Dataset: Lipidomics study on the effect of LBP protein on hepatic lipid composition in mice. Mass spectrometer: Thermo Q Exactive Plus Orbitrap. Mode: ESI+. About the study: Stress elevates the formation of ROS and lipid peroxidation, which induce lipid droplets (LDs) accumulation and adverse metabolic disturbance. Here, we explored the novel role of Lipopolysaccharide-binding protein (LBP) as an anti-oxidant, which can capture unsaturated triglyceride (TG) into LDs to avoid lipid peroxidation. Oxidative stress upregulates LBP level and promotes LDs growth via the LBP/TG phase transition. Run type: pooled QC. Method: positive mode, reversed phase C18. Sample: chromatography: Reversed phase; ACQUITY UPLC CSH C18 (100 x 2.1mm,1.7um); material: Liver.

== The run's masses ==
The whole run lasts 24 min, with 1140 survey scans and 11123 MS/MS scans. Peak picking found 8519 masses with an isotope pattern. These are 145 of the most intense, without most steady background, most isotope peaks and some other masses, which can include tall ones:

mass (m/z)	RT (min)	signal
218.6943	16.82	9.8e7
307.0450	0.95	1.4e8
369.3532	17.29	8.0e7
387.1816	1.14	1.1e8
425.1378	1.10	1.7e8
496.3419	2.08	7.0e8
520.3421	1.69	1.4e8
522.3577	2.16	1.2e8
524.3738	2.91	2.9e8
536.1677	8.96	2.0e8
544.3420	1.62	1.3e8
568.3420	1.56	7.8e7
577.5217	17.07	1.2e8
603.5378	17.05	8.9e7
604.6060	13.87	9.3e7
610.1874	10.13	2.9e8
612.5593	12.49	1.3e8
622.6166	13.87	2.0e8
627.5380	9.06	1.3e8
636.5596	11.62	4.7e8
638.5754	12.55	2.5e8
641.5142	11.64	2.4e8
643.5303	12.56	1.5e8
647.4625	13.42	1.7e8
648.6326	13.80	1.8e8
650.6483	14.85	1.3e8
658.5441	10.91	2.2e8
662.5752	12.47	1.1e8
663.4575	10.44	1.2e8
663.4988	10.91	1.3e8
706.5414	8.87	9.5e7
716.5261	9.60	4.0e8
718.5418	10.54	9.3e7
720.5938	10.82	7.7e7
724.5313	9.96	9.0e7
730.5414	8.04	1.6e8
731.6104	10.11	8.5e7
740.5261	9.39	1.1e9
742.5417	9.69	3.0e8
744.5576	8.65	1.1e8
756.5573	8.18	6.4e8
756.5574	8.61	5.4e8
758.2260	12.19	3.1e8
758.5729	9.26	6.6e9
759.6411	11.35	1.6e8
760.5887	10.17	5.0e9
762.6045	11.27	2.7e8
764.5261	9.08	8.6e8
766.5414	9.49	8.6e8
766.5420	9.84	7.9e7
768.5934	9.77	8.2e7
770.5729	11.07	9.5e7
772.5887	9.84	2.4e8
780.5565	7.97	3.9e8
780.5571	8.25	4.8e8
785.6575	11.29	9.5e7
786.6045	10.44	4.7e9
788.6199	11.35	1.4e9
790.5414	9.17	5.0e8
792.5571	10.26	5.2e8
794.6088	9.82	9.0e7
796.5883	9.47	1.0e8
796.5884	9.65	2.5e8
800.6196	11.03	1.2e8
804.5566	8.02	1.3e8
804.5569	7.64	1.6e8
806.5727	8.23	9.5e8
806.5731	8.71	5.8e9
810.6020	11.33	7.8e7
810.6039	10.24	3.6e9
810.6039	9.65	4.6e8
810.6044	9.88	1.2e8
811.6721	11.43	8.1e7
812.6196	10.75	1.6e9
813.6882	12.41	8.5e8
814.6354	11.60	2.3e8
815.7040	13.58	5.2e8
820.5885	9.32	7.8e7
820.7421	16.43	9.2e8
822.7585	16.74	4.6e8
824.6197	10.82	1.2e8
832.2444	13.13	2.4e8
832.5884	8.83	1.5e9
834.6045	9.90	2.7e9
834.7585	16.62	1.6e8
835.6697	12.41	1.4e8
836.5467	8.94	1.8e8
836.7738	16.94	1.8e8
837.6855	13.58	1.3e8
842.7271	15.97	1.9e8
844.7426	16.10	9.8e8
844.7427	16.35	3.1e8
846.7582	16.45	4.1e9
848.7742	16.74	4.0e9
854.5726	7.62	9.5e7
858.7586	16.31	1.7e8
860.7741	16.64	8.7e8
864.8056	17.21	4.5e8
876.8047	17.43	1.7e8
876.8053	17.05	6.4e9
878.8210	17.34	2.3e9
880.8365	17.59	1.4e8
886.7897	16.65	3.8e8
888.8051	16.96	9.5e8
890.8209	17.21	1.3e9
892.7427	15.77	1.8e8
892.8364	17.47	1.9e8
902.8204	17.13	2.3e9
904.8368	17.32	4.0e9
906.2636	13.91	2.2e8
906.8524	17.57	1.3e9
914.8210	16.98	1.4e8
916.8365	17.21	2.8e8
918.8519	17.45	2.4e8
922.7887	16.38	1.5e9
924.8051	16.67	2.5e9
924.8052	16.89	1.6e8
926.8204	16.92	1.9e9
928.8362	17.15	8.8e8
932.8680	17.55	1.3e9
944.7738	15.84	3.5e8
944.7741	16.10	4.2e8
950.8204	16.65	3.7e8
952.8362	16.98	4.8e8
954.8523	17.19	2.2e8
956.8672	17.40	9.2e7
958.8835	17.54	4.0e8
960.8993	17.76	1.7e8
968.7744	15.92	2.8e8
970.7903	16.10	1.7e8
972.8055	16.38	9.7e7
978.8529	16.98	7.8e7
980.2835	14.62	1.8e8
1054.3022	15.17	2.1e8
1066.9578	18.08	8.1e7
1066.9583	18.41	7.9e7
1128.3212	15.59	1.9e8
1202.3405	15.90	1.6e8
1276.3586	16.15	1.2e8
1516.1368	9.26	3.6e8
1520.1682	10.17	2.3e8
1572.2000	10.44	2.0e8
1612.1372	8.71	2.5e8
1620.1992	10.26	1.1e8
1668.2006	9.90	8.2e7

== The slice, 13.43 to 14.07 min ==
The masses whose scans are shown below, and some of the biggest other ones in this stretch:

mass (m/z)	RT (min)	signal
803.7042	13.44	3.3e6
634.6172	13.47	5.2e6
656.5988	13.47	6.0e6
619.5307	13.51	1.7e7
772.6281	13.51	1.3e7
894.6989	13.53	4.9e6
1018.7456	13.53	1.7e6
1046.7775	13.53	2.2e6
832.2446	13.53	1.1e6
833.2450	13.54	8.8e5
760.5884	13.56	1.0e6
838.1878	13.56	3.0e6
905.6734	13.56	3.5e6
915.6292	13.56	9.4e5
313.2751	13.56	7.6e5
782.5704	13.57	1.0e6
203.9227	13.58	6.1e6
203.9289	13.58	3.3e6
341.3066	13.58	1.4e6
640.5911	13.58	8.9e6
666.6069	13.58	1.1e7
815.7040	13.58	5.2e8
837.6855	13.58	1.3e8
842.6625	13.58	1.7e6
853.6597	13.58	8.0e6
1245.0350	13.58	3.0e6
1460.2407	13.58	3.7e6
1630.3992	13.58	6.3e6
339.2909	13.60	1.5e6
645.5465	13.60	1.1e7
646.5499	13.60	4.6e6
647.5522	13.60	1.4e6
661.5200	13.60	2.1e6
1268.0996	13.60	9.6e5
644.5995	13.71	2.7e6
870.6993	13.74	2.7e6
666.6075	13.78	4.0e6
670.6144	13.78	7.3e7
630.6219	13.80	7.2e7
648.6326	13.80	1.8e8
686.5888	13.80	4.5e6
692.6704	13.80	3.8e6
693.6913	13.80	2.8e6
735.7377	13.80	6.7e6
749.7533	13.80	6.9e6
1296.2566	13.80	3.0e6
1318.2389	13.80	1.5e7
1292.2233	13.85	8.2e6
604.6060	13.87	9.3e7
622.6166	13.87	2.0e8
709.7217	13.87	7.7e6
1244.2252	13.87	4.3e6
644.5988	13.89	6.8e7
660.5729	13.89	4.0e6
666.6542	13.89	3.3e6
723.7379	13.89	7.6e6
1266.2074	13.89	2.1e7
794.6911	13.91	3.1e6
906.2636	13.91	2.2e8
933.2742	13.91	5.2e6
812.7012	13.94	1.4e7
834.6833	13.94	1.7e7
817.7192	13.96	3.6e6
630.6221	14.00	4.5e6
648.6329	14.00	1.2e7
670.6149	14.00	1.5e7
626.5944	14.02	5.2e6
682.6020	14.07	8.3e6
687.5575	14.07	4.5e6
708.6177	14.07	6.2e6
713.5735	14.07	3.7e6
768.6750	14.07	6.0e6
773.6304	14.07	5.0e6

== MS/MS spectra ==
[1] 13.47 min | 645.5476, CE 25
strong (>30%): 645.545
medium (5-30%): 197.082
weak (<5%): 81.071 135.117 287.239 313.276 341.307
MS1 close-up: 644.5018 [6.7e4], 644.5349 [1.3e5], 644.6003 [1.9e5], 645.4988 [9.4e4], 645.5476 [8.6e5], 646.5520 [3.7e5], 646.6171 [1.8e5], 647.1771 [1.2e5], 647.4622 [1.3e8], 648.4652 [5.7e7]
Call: Assigned product ions: 341.307 C21H41O3+, 313.276 C19H37O3+, 287.239 C20H31O+, 197.082 C10H13O4+, 135.117 C10H15+, 81.071 C6H9+. C39H74NaO5+; most likely C39H74O5 as [M+Na]+. No structure assigned. (p = 0.76)

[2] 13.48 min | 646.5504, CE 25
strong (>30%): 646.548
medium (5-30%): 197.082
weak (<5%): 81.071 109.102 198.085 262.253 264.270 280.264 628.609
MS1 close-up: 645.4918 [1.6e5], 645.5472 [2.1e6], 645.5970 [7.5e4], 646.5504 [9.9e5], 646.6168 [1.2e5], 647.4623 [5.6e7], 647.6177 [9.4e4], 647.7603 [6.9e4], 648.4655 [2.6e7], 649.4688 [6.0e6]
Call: Ion formula probably C39H74NaO5+.

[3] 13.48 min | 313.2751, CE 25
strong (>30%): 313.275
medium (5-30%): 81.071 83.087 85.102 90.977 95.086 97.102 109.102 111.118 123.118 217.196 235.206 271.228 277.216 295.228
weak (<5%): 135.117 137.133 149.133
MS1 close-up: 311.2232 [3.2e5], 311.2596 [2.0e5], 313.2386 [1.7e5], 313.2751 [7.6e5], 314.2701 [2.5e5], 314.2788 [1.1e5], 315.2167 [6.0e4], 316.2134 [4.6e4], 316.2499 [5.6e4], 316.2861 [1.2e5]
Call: Neutral losses: C3H6 to 271.228. Composition C19H37O3+; not identified further. Possibly formed in the source. (p = 0.99)

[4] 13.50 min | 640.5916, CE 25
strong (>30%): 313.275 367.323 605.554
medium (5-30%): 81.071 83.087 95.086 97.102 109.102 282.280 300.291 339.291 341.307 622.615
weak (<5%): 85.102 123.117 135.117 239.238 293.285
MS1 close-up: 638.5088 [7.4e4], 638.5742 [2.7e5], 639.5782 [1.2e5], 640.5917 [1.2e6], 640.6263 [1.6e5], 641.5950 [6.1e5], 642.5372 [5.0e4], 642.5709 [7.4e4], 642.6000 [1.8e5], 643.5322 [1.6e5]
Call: Elutes with scan 1, and the two masses fit one molecule, C39H74O5, as [M+Na]+ there and [M+NH4]+ here. Assigned product ions: 605.554 C39H73O4+, 367.323 C23H43O3+, 341.307 C21H41O3+, 339.291 C21H39O3+. Fragments are those of a diacylglycerol. Mass fits DG 36:1, C39H74O5, as [M+NH4]+.

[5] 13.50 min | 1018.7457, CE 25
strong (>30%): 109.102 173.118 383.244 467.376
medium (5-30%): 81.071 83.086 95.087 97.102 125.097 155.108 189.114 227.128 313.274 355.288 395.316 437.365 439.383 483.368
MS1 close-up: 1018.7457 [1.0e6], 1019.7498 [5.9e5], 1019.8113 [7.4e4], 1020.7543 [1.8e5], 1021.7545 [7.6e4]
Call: Fragments with one fitting formula: 109.102 C8H13+, 97.102 C7H13+, 95.087 C7H11+, 83.086 C6H11+, 81.071 C6H9+.

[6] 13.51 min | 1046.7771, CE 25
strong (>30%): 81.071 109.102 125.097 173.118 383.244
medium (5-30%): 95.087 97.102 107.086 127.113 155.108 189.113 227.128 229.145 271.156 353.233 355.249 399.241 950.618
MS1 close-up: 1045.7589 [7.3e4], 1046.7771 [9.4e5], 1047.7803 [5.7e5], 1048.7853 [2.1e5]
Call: Fragments with one fitting formula: 125.097 C8H13O+, 109.102 C8H13+, 97.102 C7H13+, 95.087 C7H11+, 81.071 C6H9+.

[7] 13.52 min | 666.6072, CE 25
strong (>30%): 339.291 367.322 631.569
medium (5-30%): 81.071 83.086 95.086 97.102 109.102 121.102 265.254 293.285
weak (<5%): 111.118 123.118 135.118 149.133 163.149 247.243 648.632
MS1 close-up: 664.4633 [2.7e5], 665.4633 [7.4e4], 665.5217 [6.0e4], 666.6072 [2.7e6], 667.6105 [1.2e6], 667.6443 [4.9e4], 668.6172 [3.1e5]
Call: Fragment formulas: 631.569 C41H75O4+, 95.086 C7H11+. diacylglycerol; DG 18:1_20:1; C41H76O5; [M+NH4]+.

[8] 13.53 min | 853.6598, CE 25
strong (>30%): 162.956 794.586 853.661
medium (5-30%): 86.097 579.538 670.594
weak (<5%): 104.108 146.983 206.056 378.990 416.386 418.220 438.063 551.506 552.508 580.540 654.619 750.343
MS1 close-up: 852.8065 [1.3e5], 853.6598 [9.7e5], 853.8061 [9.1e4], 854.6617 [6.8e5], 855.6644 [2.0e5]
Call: Probably SM 42:1;O2, C47H95N2O6P, as [M+K]+. Another ion of the same compound would help confirm this. (p = 0.75)

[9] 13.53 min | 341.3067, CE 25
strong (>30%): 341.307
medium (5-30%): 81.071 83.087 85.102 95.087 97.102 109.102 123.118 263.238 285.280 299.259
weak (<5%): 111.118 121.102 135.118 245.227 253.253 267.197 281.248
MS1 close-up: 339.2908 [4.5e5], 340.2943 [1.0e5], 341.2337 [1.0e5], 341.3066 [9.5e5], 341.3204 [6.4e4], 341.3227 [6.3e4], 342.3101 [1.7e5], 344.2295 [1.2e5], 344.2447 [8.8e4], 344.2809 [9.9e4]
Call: Fragment formulas: 97.102 C7H13+, 95.087 C7H11+. Composition C21H41O3+; not identified further. Possibly formed in the source. (p = 1.00)

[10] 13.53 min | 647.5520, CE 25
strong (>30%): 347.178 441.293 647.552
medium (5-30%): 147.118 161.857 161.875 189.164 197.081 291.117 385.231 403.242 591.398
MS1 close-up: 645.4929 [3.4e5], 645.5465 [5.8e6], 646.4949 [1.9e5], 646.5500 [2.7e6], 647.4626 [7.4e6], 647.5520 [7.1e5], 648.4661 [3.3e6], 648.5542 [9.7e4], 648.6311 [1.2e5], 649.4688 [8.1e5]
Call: Ion formula probably C39H74NaO5+. What was isolated is the M+2 isotope of that ion. The spectrum may be mixed.

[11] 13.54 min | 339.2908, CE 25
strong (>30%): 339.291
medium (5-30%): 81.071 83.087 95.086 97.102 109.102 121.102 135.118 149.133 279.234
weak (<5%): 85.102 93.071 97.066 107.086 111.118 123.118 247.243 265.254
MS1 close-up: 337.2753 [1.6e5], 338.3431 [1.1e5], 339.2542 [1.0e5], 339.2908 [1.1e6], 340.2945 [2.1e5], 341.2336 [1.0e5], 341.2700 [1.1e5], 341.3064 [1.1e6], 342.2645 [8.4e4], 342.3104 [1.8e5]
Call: Assigned product ions: 97.102 C7H13+, 95.086 C7H11+, 83.087 C6H11+, 81.071 C6H9+. Composition C21H39O3+; not identified further. (p = 1.00) Likely class: Glycerolipids. Possibly formed in the source.

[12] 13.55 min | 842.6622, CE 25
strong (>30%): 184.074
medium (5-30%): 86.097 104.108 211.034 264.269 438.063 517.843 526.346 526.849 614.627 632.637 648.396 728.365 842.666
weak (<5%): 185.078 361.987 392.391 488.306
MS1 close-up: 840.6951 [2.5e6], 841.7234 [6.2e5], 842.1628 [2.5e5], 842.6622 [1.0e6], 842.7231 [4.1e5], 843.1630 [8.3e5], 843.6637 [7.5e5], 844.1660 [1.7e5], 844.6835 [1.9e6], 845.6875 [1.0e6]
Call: Fragments with one fitting formula: 104.108 C5H14NO+, 86.097 C5H12N+. Often a marker: 104.108 (choline); isomers are possible.

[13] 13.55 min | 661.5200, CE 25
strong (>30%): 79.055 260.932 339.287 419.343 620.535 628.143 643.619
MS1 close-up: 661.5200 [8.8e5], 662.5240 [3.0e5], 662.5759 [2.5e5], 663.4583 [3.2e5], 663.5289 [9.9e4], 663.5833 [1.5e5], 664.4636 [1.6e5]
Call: Appears at about the same time as scan 4, and together they fit one molecule, C39H74O5, as [M+NH4]+ there and [M+K]+ here. That would make the ion C39H74KO5+.

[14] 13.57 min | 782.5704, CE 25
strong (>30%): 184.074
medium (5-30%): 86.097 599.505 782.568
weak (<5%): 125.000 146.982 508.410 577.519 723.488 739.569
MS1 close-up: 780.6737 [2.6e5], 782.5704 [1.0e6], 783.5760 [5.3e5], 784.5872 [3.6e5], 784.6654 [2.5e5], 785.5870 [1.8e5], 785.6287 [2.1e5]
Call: Peaks explained: 599.505 C37H68NaO4+, 146.982 C2H5NaO4P+, 86.097 C5H12N+. Ion formula probably C42H82NNaO8P+. (p = 0.64)

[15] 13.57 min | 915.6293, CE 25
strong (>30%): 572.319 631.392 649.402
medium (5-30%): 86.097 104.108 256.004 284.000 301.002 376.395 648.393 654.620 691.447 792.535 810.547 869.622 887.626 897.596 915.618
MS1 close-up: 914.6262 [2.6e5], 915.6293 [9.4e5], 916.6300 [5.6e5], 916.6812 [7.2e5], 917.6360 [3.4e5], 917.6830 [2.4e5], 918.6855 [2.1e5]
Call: Fragments with one fitting formula: 104.108 C5H14NO+, 86.097 C5H12N+.

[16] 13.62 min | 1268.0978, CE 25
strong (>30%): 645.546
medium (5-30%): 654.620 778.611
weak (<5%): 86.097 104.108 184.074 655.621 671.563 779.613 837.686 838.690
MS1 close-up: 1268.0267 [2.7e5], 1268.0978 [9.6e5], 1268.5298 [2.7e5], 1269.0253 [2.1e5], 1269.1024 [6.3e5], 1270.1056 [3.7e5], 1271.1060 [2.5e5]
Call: Elutes with scan 4, and together they fit one molecule, C39H74O5, as [M+NH4]+ there and [2M+Na]+ here. So this ion is probably C78H148NaO10+.

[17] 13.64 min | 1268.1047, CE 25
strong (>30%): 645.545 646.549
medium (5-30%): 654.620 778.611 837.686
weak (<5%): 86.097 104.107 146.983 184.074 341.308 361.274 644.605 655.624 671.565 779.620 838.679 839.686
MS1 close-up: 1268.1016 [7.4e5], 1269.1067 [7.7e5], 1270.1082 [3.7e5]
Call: Elutes with scan 4, and the two masses fit one molecule, C39H74O5, as [M+NH4]+ there and [2M+Na]+ here. That would make the ion C78H148NaO10+.

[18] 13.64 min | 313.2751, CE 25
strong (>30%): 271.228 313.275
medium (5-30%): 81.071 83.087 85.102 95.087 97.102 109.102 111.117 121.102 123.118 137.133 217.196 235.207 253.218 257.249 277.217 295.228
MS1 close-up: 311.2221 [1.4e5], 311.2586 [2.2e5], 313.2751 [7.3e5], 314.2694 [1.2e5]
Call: Neutral losses: C3H6 to 271.228. Fragment formulas: 123.118 C9H15+, 109.102 C8H13+, 97.102 C7H13+, 95.087 C7H11+, 83.087 C6H11+, 81.071 C6H9+. Composition C19H37O3+; not identified further. Possibly formed in the source. (p = 0.99)

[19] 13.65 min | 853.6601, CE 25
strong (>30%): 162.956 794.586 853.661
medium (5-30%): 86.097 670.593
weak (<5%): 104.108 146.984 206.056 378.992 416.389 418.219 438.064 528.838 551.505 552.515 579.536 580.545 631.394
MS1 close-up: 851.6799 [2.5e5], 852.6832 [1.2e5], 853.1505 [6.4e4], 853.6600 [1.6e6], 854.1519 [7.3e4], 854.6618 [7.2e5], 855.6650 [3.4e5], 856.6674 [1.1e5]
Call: Tentatively the lipid SM 42:1;O2 (C47H95N2O6P, [M+K]+). Another ion of the same compound would help confirm this. (p = 0.66)

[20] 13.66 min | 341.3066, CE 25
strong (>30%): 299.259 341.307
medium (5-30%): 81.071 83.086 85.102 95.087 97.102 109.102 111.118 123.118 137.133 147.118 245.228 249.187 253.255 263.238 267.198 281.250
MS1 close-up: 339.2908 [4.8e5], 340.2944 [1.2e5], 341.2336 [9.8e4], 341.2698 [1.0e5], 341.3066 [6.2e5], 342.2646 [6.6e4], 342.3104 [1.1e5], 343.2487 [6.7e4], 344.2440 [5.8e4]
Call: Assigned ions: 97.102 C7H13+, 95.087 C7H11+, 83.086 C6H11+, 81.071 C6H9+. Composition C21H41O3+; not identified further. (p = 1.00)

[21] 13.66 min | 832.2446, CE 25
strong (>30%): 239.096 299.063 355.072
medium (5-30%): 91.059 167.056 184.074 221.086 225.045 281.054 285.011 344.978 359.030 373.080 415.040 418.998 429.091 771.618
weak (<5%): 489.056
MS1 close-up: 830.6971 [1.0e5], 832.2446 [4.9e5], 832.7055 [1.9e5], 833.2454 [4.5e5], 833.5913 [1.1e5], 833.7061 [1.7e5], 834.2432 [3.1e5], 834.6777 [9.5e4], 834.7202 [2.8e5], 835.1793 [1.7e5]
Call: Reads as siloxane background ion. (p = 0.95)

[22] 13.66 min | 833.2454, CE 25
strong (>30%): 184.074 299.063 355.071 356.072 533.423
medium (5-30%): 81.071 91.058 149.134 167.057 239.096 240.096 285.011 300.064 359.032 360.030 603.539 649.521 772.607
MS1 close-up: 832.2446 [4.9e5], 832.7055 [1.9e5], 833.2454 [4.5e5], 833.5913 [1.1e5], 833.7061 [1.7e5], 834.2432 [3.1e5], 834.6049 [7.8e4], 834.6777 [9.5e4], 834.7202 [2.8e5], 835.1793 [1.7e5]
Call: Fragments with one fitting formula: 149.134 C11H17+, 81.071 C6H9+.

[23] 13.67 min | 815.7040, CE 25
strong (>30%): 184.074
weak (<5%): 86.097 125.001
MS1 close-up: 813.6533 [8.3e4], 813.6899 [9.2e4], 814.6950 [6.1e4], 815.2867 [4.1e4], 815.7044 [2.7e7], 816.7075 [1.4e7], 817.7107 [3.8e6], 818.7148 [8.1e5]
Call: Comes out with scan 8, and the two masses fit one molecule, C47H95N2O6P, as [M+K]+ there and [M+H]+ here. Fragment formulas: 184.074 C5H15NO4P+, 86.097 C5H12N+. Lipid SM 42:1;O2 (C47H95N2O6P, [M+H]+); chains and positions are not fixed. (p = 0.92)

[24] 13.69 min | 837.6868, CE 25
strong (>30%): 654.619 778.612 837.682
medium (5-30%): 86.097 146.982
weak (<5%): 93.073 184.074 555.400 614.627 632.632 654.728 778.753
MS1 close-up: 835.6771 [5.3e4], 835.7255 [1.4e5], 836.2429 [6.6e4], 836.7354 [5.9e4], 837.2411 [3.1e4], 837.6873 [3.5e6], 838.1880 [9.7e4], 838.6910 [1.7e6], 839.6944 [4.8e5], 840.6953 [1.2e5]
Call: Elutes with scan 8, and together they fit one molecule, C47H95N2O6P, as [M+K]+ there and [M+Na]+ here. Without that clue: Fragments with one fitting formula: 86.097 C5H12N+. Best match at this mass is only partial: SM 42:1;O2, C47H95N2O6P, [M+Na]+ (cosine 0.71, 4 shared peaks).

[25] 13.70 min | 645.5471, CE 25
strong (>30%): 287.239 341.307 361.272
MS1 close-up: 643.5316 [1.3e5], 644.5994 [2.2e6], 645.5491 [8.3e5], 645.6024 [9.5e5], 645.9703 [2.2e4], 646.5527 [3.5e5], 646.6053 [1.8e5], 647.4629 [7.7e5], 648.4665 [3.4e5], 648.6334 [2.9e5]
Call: Elutes with scan 4, and the two masses fit one molecule, C39H74O5, as [M+NH4]+ there and [M+Na]+ here. That would make the ion C39H74NaO5+.

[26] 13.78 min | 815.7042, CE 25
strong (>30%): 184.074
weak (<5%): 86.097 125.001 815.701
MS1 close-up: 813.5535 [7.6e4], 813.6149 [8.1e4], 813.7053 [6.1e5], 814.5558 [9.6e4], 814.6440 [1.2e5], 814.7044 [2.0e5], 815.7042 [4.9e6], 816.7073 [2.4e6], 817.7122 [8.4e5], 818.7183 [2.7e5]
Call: This mass peaks at the same time as that of scan 8, and the two masses fit one molecule, C47H95N2O6P, as [M+K]+ there and [M+H]+ here. Lipid SM 42:1;O2 (C47H95N2O6P, [M+H]+); chains and positions are not fixed. (p = 0.92)

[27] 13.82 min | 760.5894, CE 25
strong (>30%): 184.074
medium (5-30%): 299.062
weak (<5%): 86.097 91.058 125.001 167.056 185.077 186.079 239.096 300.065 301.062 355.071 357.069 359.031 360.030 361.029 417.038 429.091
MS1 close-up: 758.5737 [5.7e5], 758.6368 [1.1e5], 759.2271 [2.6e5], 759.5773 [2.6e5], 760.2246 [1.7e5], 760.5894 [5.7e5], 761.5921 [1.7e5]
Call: PC 34:1, C42H82NO8P, [M+H]+; phosphatidylcholine by its class-specific fragments.

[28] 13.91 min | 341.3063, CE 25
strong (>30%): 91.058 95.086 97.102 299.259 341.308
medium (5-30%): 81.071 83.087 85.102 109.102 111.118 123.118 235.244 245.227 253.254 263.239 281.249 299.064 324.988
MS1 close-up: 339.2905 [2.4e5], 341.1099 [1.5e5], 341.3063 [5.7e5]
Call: C21H41O3+; most likely C21H40O3 as [M+H]+. No structure assigned. (p = 0.82)

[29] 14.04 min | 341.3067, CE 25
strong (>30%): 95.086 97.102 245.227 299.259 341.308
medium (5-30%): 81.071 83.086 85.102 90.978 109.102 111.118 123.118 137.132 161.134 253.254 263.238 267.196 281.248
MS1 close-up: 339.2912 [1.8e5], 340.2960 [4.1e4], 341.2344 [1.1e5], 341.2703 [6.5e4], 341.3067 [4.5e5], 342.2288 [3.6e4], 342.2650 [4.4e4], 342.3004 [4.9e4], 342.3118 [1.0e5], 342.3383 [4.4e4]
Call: Assigned product ions: 109.102 C8H13+, 97.102 C7H13+, 95.086 C7H11+, 81.071 C6H9+. Composition C21H41O3+; not identified further. Possibly formed in the source. (p = 0.99)

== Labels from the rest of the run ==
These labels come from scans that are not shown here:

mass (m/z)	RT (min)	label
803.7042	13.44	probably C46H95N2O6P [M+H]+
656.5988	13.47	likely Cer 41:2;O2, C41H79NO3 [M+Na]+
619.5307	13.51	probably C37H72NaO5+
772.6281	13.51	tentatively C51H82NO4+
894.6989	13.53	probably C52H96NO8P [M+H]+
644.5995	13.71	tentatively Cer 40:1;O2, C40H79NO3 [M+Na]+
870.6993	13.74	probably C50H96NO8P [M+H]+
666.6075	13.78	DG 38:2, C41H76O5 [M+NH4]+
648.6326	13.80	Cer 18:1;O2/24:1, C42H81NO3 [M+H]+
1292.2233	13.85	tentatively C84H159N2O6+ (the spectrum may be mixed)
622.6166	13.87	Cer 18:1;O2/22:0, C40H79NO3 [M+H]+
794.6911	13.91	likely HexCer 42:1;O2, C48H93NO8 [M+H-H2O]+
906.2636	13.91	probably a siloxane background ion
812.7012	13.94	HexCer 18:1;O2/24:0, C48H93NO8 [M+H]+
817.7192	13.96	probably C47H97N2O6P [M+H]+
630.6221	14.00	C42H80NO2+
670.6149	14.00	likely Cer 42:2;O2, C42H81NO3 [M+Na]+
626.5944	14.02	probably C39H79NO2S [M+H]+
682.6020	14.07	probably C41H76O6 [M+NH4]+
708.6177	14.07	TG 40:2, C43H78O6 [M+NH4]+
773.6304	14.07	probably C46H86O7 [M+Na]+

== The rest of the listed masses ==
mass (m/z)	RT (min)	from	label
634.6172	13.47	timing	probably [M+H]+ of the molecule that gives 656.5988 (likely Cer 41:2;O2)
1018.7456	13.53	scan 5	not assigned
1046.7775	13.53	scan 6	not assigned
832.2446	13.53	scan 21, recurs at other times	probably a siloxane background ion (perhaps background, or a peak's tail)
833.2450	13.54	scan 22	not assigned
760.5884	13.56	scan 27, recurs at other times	PC 34:1, C42H82NO8P [M+H]+ (perhaps background, or a peak's tail)
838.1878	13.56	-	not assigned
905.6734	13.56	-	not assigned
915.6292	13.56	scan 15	not assigned
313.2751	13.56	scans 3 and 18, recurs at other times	C19H37O3+ (perhaps background, or a peak's tail)
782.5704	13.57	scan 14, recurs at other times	tentatively C42H82NNaO8P+ (perhaps background, or a peak's tail)
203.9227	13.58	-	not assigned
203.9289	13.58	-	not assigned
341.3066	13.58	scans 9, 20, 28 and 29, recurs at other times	probably C21H40O3 [M+H]+ (perhaps background, or a peak's tail)
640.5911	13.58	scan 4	DG 36:1, C39H74O5 [M+NH4]+
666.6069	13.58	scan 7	DG 18:1_20:1, C41H76O5 [M+NH4]+
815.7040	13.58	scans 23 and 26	SM 42:1;O2, C47H95N2O6P [M+H]+
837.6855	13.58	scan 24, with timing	probably [M+Na]+ of the molecule that gives 815.7040 (SM 42:1;O2)
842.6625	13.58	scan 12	not assigned
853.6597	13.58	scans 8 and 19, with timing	probably [M+K]+ of the molecule that gives 815.7040 (SM 42:1;O2)
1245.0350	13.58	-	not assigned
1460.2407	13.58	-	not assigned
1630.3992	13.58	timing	probably [2M+H]+ of the molecule that gives 815.7040 (SM 42:1;O2)
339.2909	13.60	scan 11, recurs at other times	C21H39O3+ (perhaps background, or a peak's tail)
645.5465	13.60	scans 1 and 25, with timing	probably [M+Na]+ of the molecule that gives 640.5911 (DG 36:1)
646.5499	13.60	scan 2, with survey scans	probably an isotope peak of 645.5465
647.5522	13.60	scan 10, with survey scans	probably an isotope peak of 645.5465
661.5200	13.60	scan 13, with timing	probably [M+K]+ of the molecule that gives 640.5911 (DG 36:1)
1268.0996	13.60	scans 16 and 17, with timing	probably [2M+Na]+ of the molecule that gives 640.5911 (DG 36:1)
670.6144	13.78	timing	probably [M+Na]+ of the molecule that gives 648.6326 (Cer 18:1;O2/24:1)
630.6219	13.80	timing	probably [M+H-H2O]+ of the molecule that gives 648.6326 (Cer 18:1;O2/24:1)
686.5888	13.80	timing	probably [M+K]+ of the molecule that gives 648.6326 (Cer 18:1;O2/24:1)
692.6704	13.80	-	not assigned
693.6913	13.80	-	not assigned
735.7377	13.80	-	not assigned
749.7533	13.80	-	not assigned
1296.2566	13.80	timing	probably [2M+H]+ of the molecule that gives 648.6326 (Cer 18:1;O2/24:1)
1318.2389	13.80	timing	probably [2M+Na]+ of the molecule that gives 648.6326 (Cer 18:1;O2/24:1)
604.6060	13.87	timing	probably [M+H-H2O]+ of the molecule that gives 622.6166 (Cer 18:1;O2/22:0)
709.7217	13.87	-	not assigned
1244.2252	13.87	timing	probably [2M+H]+ of the molecule that gives 622.6166 (Cer 18:1;O2/22:0)
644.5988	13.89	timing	probably [M+Na]+ of the molecule that gives 622.6166 (Cer 18:1;O2/22:0)
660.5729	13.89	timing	probably [M+K]+ of the molecule that gives 622.6166 (Cer 18:1;O2/22:0)
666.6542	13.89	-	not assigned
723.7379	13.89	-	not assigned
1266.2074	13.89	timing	probably [2M+Na]+ of the molecule that gives 622.6166 (Cer 18:1;O2/22:0)
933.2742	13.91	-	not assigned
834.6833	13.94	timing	probably [M+Na]+ of the molecule that gives 812.7012 (HexCer 18:1;O2/24:0)
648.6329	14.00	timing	probably [M+H]+ of the molecule that gives 670.6149 (likely Cer 42:2;O2)
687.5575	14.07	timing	probably [M+Na]+ of the molecule that gives 682.6020 (C41H76O6)
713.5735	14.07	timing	probably [M+Na]+ of the molecule that gives 708.6177 (TG 40:2)
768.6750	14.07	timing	probably [M+NH4]+ of the molecule that gives 773.6304 (C46H86O7)

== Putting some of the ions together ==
- At 13.47 min, 2 masses probably come from one molecule, likely Cer 41:2;O2 (C41H79NO3): 656.5988 [M+Na]+ and 634.6172 [M+H]+.
- At 13.58 min, 4 masses probably come from one molecule, SM 42:1;O2 (C47H95N2O6P): 815.7040 [M+H]+, 837.6855 [M+Na]+, 853.6597 [M+K]+ and 1630.3992 [2M+H]+.
- At 13.58 min, 4 masses probably come from one molecule, DG 36:1 (C39H74O5): 640.5911 [M+NH4]+, 645.5465 [M+Na]+, 661.5200 [M+K]+ and 1268.0996 [2M+Na]+.
- At 13.80 min, 6 masses probably come from one molecule, Cer 18:1;O2/24:1 (C42H81NO3): 648.6326 [M+H]+, 670.6144 [M+Na]+, 686.5888 [M+K]+, 630.6219 [M+H-H2O]+, 1296.2566 [2M+H]+ and 1318.2389 [2M+Na]+.
- At 13.87 min, 6 masses probably come from one molecule, Cer 18:1;O2/22:0 (C40H79NO3): 622.6166 [M+H]+, 644.5988 [M+Na]+, 660.5729 [M+K]+, 604.6060 [M+H-H2O]+, 1244.2252 [2M+H]+ and 1266.2074 [2M+Na]+.
- At 13.94 min, 2 masses probably come from one molecule, HexCer 18:1;O2/24:0 (C48H93NO8): 812.7012 [M+H]+ and 834.6833 [M+Na]+.
- At 14.00 min, 2 masses probably come from one molecule, likely Cer 42:2;O2 (C42H81NO3): 670.6149 [M+Na]+ and 648.6329 [M+H]+.
- At 14.07 min, 2 masses probably come from one molecule, TG 40:2 (C43H78O6): 708.6177 [M+NH4]+ and 713.5735 [M+Na]+.
- At 14.07 min, 2 masses probably come from one molecule, C41H76O6: 682.6020 [M+NH4]+ and 687.5575 [M+Na]+.
- At 14.07 min, 2 masses probably come from one molecule, C46H86O7: 773.6304 [M+Na]+ and 768.6750 [M+NH4]+.